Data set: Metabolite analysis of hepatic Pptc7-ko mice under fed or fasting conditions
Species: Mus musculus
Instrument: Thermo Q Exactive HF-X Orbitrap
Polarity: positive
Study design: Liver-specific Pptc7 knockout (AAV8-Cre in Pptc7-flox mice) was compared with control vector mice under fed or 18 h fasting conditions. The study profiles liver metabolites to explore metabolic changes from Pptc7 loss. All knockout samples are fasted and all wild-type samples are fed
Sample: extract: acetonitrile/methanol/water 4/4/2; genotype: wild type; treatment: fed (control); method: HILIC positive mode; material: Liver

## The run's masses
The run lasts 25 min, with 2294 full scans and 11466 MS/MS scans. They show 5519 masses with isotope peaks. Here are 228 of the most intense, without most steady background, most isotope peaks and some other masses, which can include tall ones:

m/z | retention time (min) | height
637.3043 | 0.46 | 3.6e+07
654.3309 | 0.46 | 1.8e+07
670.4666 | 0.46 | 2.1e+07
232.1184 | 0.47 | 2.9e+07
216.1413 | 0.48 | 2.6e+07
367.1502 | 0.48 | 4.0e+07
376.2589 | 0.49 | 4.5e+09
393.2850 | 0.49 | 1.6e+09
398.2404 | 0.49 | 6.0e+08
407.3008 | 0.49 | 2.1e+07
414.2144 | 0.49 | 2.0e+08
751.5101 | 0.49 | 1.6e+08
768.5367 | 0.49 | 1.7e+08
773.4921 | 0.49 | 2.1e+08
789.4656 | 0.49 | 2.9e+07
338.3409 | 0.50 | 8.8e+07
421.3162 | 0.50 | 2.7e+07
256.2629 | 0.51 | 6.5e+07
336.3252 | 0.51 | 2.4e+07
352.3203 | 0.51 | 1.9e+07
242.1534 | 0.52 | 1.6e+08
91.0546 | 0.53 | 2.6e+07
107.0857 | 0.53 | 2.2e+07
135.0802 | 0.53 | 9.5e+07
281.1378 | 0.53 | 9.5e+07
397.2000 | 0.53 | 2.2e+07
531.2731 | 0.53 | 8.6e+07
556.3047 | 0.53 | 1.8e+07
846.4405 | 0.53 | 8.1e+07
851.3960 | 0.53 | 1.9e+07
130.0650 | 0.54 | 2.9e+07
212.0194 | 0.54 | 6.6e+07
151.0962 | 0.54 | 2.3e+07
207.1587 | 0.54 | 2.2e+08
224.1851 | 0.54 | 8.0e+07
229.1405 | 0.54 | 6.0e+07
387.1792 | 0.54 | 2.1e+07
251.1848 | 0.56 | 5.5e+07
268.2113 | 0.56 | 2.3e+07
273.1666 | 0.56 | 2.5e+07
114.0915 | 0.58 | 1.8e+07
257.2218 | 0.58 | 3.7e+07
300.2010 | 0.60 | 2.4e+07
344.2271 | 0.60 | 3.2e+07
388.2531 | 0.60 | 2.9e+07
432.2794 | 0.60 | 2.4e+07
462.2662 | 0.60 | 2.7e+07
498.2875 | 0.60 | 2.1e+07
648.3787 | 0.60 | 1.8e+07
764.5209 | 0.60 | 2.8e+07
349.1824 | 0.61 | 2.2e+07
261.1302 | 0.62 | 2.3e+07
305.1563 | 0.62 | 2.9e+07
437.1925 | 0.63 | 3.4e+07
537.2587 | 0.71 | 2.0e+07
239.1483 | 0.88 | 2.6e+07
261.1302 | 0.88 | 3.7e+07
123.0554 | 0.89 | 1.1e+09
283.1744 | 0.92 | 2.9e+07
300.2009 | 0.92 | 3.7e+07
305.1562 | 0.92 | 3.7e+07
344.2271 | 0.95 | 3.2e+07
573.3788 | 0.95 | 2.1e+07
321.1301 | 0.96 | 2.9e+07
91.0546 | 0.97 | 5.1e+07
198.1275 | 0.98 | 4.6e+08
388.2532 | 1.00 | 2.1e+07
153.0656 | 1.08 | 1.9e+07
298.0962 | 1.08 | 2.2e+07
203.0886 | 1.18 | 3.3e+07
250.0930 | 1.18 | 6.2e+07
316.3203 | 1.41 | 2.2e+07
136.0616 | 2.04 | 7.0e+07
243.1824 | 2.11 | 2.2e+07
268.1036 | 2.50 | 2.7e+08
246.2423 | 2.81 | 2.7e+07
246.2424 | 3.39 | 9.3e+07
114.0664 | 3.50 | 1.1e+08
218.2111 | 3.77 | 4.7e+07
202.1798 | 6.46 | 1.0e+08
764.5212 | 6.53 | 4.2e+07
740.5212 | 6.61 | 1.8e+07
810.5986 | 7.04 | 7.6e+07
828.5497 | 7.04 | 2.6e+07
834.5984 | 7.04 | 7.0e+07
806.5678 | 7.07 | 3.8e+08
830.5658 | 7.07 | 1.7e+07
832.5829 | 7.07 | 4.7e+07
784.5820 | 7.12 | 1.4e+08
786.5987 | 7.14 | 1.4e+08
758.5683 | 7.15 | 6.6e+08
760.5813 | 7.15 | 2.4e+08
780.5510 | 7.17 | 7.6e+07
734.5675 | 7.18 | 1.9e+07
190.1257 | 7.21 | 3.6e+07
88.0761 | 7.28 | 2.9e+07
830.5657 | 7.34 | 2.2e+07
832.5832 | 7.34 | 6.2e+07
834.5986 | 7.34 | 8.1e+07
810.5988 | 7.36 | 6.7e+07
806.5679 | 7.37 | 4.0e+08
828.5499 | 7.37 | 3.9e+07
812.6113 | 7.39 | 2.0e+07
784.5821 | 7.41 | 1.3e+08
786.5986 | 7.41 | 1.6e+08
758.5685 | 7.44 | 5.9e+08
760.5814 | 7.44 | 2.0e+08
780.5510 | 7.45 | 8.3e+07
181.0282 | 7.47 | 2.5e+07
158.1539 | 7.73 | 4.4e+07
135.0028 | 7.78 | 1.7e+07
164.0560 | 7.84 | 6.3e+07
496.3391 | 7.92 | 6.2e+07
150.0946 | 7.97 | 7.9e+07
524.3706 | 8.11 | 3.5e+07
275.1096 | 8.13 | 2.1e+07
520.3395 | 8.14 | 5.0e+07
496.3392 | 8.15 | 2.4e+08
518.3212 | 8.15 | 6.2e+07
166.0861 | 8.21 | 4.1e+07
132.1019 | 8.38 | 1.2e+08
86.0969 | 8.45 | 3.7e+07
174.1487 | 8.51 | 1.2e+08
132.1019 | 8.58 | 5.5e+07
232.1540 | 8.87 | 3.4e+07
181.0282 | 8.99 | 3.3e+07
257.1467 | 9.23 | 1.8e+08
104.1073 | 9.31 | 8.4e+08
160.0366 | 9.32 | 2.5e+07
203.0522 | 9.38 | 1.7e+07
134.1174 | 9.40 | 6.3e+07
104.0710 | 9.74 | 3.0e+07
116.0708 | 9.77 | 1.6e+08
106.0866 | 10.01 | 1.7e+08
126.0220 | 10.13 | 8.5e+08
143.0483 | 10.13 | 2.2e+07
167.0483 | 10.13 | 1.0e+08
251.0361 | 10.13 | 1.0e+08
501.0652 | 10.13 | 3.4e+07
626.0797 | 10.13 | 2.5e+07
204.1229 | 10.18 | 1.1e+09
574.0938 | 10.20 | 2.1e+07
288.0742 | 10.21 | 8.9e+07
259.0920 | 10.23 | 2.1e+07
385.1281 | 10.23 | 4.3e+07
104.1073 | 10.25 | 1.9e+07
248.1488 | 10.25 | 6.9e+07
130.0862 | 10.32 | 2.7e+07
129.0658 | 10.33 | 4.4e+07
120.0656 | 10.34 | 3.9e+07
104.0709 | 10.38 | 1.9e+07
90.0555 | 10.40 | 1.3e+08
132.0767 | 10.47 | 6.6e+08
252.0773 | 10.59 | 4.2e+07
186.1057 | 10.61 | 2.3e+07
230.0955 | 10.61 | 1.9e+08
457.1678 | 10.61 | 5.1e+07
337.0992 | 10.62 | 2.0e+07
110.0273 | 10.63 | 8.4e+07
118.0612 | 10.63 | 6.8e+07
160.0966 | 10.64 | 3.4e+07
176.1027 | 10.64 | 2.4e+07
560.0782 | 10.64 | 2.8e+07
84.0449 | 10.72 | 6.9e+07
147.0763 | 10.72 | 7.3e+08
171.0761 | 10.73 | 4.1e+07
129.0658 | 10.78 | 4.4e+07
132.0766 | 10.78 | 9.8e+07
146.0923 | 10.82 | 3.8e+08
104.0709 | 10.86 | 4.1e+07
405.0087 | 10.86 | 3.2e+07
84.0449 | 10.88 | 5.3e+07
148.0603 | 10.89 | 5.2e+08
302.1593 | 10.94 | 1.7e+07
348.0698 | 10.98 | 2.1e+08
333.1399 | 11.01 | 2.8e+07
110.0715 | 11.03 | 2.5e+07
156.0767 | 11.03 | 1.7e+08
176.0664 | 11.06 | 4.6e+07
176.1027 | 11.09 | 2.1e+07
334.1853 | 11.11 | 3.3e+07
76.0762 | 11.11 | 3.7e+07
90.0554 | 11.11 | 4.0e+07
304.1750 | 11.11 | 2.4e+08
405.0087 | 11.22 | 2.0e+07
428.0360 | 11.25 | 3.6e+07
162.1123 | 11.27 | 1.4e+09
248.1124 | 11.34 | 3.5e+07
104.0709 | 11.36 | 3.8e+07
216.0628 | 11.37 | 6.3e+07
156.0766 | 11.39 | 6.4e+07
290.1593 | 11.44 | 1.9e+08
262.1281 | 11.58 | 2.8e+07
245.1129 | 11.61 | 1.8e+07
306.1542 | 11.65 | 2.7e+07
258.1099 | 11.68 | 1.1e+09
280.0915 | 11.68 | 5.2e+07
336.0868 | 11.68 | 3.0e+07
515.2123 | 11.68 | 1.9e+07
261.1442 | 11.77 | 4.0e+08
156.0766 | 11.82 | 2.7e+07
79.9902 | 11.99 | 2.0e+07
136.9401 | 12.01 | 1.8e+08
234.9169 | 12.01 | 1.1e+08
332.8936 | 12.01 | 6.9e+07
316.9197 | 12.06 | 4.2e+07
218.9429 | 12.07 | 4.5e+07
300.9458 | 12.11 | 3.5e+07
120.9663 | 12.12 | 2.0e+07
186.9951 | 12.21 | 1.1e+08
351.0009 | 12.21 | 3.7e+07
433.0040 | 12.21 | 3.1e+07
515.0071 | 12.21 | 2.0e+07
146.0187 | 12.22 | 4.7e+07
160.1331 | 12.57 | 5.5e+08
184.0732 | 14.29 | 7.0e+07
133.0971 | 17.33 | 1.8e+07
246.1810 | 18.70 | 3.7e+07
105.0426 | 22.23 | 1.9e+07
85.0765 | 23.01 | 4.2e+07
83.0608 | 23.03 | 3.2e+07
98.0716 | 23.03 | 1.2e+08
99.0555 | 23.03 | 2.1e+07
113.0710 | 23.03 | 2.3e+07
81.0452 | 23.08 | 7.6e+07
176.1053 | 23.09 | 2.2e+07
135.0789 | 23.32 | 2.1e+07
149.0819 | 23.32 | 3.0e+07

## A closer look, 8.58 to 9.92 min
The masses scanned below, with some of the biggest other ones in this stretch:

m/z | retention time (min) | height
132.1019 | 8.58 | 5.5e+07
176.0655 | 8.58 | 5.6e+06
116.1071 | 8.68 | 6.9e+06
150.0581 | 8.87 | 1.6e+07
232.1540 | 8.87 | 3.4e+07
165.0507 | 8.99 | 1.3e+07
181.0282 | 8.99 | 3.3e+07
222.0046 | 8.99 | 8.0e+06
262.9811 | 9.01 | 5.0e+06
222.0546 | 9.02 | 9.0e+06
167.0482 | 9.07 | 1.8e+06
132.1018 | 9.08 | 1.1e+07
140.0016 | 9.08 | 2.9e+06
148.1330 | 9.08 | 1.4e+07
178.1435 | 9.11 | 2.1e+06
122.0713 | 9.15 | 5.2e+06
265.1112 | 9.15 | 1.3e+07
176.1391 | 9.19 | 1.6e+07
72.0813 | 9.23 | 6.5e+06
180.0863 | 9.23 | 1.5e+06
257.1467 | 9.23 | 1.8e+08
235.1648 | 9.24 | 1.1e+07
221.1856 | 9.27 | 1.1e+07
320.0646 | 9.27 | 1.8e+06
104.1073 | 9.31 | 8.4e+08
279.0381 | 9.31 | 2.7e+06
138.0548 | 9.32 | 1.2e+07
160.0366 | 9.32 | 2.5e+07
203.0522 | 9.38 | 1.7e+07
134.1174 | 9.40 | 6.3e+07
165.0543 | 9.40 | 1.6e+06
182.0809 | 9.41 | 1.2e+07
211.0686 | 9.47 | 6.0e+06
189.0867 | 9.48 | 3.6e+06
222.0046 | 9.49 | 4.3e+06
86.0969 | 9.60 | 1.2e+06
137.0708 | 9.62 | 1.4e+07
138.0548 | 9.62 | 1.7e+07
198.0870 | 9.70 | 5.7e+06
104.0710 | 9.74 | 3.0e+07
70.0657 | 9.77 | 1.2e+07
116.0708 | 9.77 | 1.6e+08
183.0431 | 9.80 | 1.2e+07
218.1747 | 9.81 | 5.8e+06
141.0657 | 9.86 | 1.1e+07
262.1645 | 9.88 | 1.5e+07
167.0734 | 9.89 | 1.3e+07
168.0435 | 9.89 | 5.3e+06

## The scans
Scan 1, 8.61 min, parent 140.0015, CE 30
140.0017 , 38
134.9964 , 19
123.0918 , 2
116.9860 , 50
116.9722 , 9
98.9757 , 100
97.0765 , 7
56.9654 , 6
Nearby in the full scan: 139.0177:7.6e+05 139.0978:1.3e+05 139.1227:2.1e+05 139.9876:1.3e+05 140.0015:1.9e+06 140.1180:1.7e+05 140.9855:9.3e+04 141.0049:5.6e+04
Likely inorganic or metal-containing ion.

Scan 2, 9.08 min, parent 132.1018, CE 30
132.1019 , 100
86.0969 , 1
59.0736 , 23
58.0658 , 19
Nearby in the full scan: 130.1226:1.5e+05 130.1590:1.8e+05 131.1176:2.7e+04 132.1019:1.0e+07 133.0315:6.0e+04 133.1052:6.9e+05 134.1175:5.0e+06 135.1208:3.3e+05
The ion is C6H14NO2+.
Assigned peaks: 132.1019: precursor; 86.0969: C5H12N+ (CH2O2 lost); 58.0658: C3H8N+ (C3H6O2 lost)
Ranked candidates for C6H13NO2 [M+H]+: 27% Alanine betaine, CC(C(=O)[O-])[N+](C)(C)C; 73% none of these

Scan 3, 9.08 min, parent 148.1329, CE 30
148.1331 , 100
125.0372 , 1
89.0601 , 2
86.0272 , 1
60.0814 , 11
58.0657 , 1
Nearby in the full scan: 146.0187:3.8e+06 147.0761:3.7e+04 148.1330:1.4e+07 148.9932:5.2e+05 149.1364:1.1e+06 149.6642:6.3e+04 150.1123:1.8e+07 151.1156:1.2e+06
The ion is C7H18NO2+.
Assigned peaks: 148.1331: precursor; 60.0814: C3H10N+ (C4H8O2 lost); 58.0657: C3H8N+ (C4H10O2 lost)
Ranked candidates for C7H18NO2 [M]+: 14% 2-(2-hydroxyethoxy)ethyl-trimethylazanium, C[N+](C)(C)CCOCCO; 8% CC(O)C(O)C[N+](C)(C)C (in silico); 5% 2,4-dihydroxybutyl(trimethyl)azanium, C[N+](C)(C)CC(O)CCO; 73% none of these

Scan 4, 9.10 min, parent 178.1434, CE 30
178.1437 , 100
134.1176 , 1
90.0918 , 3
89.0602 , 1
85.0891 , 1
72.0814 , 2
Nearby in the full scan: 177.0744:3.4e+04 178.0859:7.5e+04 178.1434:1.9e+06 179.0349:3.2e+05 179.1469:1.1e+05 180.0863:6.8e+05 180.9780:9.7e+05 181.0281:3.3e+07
The ion is C8H20NO3+.
Assigned peaks: 178.1437: precursor; 134.1176: C6H16NO2+ (C2H4O lost); 90.0918: C4H12NO+ (C4H8O2 lost); 89.0602: C4H9O2+ (C4H11NO lost); 72.0814: C4H10N+

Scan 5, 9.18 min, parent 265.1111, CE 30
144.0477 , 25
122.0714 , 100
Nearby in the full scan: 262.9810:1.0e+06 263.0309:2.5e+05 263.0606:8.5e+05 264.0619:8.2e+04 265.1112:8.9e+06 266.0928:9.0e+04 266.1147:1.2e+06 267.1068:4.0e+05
The ion is C12H17N4OS+.
Assigned peaks: 144.0477: C6H10NOS+; 122.0714: C6H8N3+

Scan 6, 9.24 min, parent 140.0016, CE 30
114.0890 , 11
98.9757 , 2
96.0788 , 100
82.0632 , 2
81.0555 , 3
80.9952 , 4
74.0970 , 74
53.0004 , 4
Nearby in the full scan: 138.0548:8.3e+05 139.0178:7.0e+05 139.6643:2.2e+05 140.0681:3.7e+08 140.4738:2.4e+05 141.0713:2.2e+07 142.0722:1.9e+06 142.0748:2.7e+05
Likely inorganic or metal-containing ion. This scan alone may not settle the call. The spectrum may be mixed.

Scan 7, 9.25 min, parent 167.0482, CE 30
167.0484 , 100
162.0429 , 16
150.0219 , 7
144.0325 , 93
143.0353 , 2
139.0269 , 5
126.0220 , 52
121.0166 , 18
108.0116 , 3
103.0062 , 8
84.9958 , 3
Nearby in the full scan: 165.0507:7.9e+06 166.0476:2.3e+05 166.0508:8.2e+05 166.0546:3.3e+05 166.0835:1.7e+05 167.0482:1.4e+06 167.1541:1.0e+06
Best ion formula, uncertain: C4H11N2O3S+. The call may need more than this one scan.

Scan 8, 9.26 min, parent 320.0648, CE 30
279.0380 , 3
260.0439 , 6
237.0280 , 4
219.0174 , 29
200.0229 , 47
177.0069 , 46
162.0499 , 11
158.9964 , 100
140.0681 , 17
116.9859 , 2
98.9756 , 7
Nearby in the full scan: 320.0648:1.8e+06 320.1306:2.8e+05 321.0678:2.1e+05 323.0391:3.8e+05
Likely metal adduct ion.

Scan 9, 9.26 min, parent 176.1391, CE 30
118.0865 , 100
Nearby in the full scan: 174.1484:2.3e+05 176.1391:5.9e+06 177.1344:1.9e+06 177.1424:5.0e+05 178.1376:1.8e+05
The ion is C7H18N3O2+.
Assigned peaks: 118.0865: C5H12NO2+ (C2H6N2 lost)

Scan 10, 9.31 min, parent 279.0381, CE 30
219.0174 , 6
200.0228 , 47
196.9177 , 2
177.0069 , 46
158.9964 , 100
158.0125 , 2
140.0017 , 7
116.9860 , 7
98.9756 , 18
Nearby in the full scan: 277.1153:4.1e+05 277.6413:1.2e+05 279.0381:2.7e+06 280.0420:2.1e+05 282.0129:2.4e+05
Likely metal adduct ion.

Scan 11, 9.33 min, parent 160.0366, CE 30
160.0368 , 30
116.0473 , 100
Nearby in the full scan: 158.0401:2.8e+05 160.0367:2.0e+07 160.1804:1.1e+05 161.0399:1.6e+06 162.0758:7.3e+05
Likely formula C7H7NO2 ([M+Na]+, ion C7H7NNaO2+). This scan alone may not settle the call.
Assigned peaks: 160.0368: precursor; 116.0473: C6H7NNa+ (CO2 lost)
Ranked candidates for C7H7NO2 [M+Na]+: 11% 2-Pyridylacetic acid, O=C(O)Cc1ccccn1; 3% 6-methylpyridine-2-carboxylic acid, Cc1cccc(C(=O)O)n1; 86% none of these

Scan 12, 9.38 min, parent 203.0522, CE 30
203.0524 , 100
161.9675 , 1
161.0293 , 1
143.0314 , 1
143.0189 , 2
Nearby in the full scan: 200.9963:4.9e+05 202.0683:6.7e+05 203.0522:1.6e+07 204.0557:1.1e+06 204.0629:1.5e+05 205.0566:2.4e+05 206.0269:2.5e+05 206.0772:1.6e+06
Likely formula C6H12O6 ([M+Na]+, ion C6H12NaO6+).

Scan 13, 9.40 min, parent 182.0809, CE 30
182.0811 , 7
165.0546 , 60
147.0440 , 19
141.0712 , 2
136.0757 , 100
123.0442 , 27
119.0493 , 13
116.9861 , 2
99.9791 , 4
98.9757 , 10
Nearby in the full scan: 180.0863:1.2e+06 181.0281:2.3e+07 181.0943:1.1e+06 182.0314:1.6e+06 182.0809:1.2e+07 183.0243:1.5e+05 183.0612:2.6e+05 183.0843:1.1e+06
[M+H]+, C9H11NO3, NC(Cc1ccc(O)cc1)C(=O)O, Tyrosine [level 2].
Assigned peaks: 182.0811: precursor; 165.0546: C9H9O3+ (NH3 lost); 147.0440: C9H7O2+ (H2O + NH3 lost); 136.0757: C8H10NO+ (CH2O2 lost); 123.0442: C7H7O2+ (C2H5NO lost); 119.0493: C8H7O+ (CH5NO2 lost)

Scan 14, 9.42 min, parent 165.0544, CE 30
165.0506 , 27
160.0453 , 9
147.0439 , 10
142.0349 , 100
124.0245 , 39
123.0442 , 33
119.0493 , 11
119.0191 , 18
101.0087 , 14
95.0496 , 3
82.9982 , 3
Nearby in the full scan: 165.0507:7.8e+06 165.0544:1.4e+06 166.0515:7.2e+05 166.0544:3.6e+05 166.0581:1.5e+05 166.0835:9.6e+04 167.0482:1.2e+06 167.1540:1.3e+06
Elutes with scan 13, and the two masses fit one molecule, C9H11NO3, as [M+H]+ there and [M+H-NH3]+ here. That would make the ion C9H9O3+.

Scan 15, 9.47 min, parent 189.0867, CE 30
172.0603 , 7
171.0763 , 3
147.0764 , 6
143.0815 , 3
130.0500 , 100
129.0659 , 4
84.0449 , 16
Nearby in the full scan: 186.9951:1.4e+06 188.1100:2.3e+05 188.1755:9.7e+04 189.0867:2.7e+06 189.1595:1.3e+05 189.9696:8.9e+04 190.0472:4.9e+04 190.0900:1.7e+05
Level 2: Aceglutamide | C7H12N2O4 | [M+H]+ | CC(O)=NC(CCC(=N)O)C(=O)O.
Assigned peaks: 172.0603: C7H10NO4+ (NH3 lost); 171.0763: C7H11N2O3+ (H2O lost); 147.0764: C5H11N2O3+ (C2H2O lost); 143.0815: C6H11N2O2+ (CH2O2 lost); 130.0500: C5H8NO3+ (C2H5NO lost); 129.0659: C5H9N2O2+ (C2H4O2 lost); 84.0449: C4H6NO+

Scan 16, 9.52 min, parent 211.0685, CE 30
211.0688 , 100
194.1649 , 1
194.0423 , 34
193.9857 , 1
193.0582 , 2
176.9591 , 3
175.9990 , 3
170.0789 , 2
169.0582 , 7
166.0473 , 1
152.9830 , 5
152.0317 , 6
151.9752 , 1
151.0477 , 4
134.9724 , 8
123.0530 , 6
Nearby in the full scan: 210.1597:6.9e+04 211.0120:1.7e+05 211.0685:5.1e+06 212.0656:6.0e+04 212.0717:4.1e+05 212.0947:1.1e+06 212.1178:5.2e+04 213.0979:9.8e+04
Comes out with scan 15, and together they fit one molecule, C7H12N2O4, as [M+H]+ there and [M+Na]+ here. Likely Aceglutamide, CC(=O)NC(CCC(N)=O)C(=O)O (C7H12N2O4, [M+Na]+). Likely class: Carboxylic acids and derivatives.
Assigned peaks: 211.0688: precursor; 194.0423: C7H9NNaO4+ (NH3 lost); 193.0582: C7H10N2NaO3+ (H2O lost); 169.0582: C5H10N2NaO3+ (C2H2O lost); 152.0317: C5H7NNaO3+ (C2H5NO lost); 151.0477: C5H8N2NaO2+ (C2H4O2 lost); 123.0530: C4H8N2NaO+ (C3H4O3 lost)
Ranked candidates for C7H12N2O4 [M+Na]+: 86% Aceglutamide, CC(=O)NC(CCC(N)=O)C(=O)O; 14% none of these

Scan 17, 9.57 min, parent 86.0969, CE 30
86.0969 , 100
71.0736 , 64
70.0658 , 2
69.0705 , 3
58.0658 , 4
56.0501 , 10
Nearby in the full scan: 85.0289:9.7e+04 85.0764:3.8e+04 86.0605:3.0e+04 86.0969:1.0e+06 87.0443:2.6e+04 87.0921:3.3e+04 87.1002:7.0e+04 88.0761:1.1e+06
Best ion formula, uncertain: C5H12N+.
Assigned peaks: 86.0969: precursor; 69.0705: C5H9+ (NH3 lost); 58.0658: C3H8N+ (C2H4 lost); 56.0501: C3H6N+ (C2H6 lost)
Ranked candidates: 17% n,n,n-trimethylethenaminium, C=C[N+](C)(C)C as [M]+; 7% diethyl(methanidylidene)azanium, [CH-]=[N+](CC)CC as [M+H]+; 3% N-ethenyl-N-methylethanamine, C=CN(C)CC as [M+H]+; 73% none of these

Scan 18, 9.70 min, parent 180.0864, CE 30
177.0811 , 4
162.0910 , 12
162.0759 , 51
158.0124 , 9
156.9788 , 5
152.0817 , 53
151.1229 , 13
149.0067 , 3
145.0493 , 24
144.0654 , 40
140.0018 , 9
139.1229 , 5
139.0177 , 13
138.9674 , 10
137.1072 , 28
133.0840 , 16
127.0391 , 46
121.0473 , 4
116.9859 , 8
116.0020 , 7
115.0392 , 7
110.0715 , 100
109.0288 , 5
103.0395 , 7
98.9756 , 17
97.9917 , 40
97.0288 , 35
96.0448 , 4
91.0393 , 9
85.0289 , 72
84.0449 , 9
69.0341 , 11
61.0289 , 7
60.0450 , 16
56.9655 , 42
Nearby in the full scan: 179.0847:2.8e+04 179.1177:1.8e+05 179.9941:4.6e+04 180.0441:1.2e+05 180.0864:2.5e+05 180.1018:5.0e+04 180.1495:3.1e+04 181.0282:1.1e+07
Best ion formula, uncertain: C6H14NO5+. The spectrum may be mixed.

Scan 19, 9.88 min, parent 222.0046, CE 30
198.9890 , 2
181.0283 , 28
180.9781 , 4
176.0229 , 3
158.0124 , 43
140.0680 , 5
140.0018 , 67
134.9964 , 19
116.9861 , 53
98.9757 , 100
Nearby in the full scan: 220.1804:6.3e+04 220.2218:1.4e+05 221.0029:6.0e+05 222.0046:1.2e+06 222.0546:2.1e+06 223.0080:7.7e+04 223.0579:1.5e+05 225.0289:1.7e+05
Probably not a sample metabolite as such: calcium adduct ion, CaC6H9NO4Na+. The spectrum may be mixed.

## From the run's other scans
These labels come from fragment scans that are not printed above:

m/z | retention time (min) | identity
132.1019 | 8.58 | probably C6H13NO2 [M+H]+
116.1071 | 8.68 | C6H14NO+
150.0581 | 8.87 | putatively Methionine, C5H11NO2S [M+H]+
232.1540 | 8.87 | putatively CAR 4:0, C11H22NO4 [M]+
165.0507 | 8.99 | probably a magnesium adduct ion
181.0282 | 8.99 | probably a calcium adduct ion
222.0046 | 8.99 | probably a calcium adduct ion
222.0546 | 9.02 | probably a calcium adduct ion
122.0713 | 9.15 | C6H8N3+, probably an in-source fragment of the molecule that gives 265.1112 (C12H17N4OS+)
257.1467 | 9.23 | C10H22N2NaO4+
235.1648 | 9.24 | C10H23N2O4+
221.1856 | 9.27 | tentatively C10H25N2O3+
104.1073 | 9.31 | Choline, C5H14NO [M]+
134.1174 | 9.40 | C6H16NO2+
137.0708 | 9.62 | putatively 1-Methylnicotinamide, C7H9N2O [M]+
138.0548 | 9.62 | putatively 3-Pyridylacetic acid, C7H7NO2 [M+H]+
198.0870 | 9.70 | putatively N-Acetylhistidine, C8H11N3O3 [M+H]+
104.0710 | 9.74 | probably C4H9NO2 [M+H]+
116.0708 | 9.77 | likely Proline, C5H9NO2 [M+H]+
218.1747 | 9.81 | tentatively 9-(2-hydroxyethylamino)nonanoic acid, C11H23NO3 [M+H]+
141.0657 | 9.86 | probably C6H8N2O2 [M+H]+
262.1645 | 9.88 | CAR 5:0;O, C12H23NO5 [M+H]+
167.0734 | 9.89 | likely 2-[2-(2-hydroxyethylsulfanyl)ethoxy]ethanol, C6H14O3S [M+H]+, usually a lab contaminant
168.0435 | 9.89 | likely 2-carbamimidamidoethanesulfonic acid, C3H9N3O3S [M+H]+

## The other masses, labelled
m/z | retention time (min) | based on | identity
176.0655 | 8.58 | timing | probably [M+2Na-H]+ of the molecule that gives 132.1019 (C6H13NO2)
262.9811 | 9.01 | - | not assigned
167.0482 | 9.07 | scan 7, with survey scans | probably an isotope peak of 165.0507, and not the ion that its scan alone suggests
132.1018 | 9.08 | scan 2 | C6H14NO2+
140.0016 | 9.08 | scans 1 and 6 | probably an inorganic or metal-containing ion
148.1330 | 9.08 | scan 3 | C7H18NO2+
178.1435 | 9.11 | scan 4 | C8H20NO3+
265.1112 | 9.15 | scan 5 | C12H17N4OS+
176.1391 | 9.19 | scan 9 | C7H18N3O2+
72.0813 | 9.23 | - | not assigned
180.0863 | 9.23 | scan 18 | tentatively C6H14NO5+ (the spectrum may be mixed)
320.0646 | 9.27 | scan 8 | probably a metal adduct ion
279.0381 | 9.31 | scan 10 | probably a metal adduct ion
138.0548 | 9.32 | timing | probably [M+H]+ of the molecule that gives 160.0366 (C7H7NO2)
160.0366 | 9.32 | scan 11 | probably C7H7NO2 [M+Na]+
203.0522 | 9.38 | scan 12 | probably C6H12O6 [M+Na]+
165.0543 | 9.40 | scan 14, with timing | probably [M+H-NH3]+ of the molecule that gives 182.0809 (putatively Tyrosine)
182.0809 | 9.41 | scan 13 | putatively Tyrosine, C9H11NO3 [M+H]+
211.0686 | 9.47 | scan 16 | likely Aceglutamide, C7H12N2O4 [M+Na]+
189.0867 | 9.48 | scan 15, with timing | probably [M+H]+ of the molecule that gives 211.0686 (likely Aceglutamide)
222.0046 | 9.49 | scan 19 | probably a calcium adduct ion
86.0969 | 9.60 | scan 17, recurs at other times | tentatively C5H12N+ (perhaps background, or a peak's tail)
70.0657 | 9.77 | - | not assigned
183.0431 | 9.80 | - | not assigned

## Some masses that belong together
- At 8.58 min, 2 masses probably come from one molecule, C6H13NO2: 132.1019 [M+H]+ and 176.0655 [M+2Na-H]+.
- At 9.32 min, 2 masses probably come from one molecule, C7H7NO2: 160.0366 [M+Na]+ and 138.0548 [M+H]+.
- At 9.41 min, 2 masses probably come from one molecule, putatively Tyrosine (C9H11NO3): 182.0809 [M+H]+ and 165.0543 [M+H-NH3]+.
- At 9.47 min, 2 masses probably come from one molecule, likely Aceglutamide (C7H12N2O4): 211.0686 [M+Na]+ and 189.0867 [M+H]+.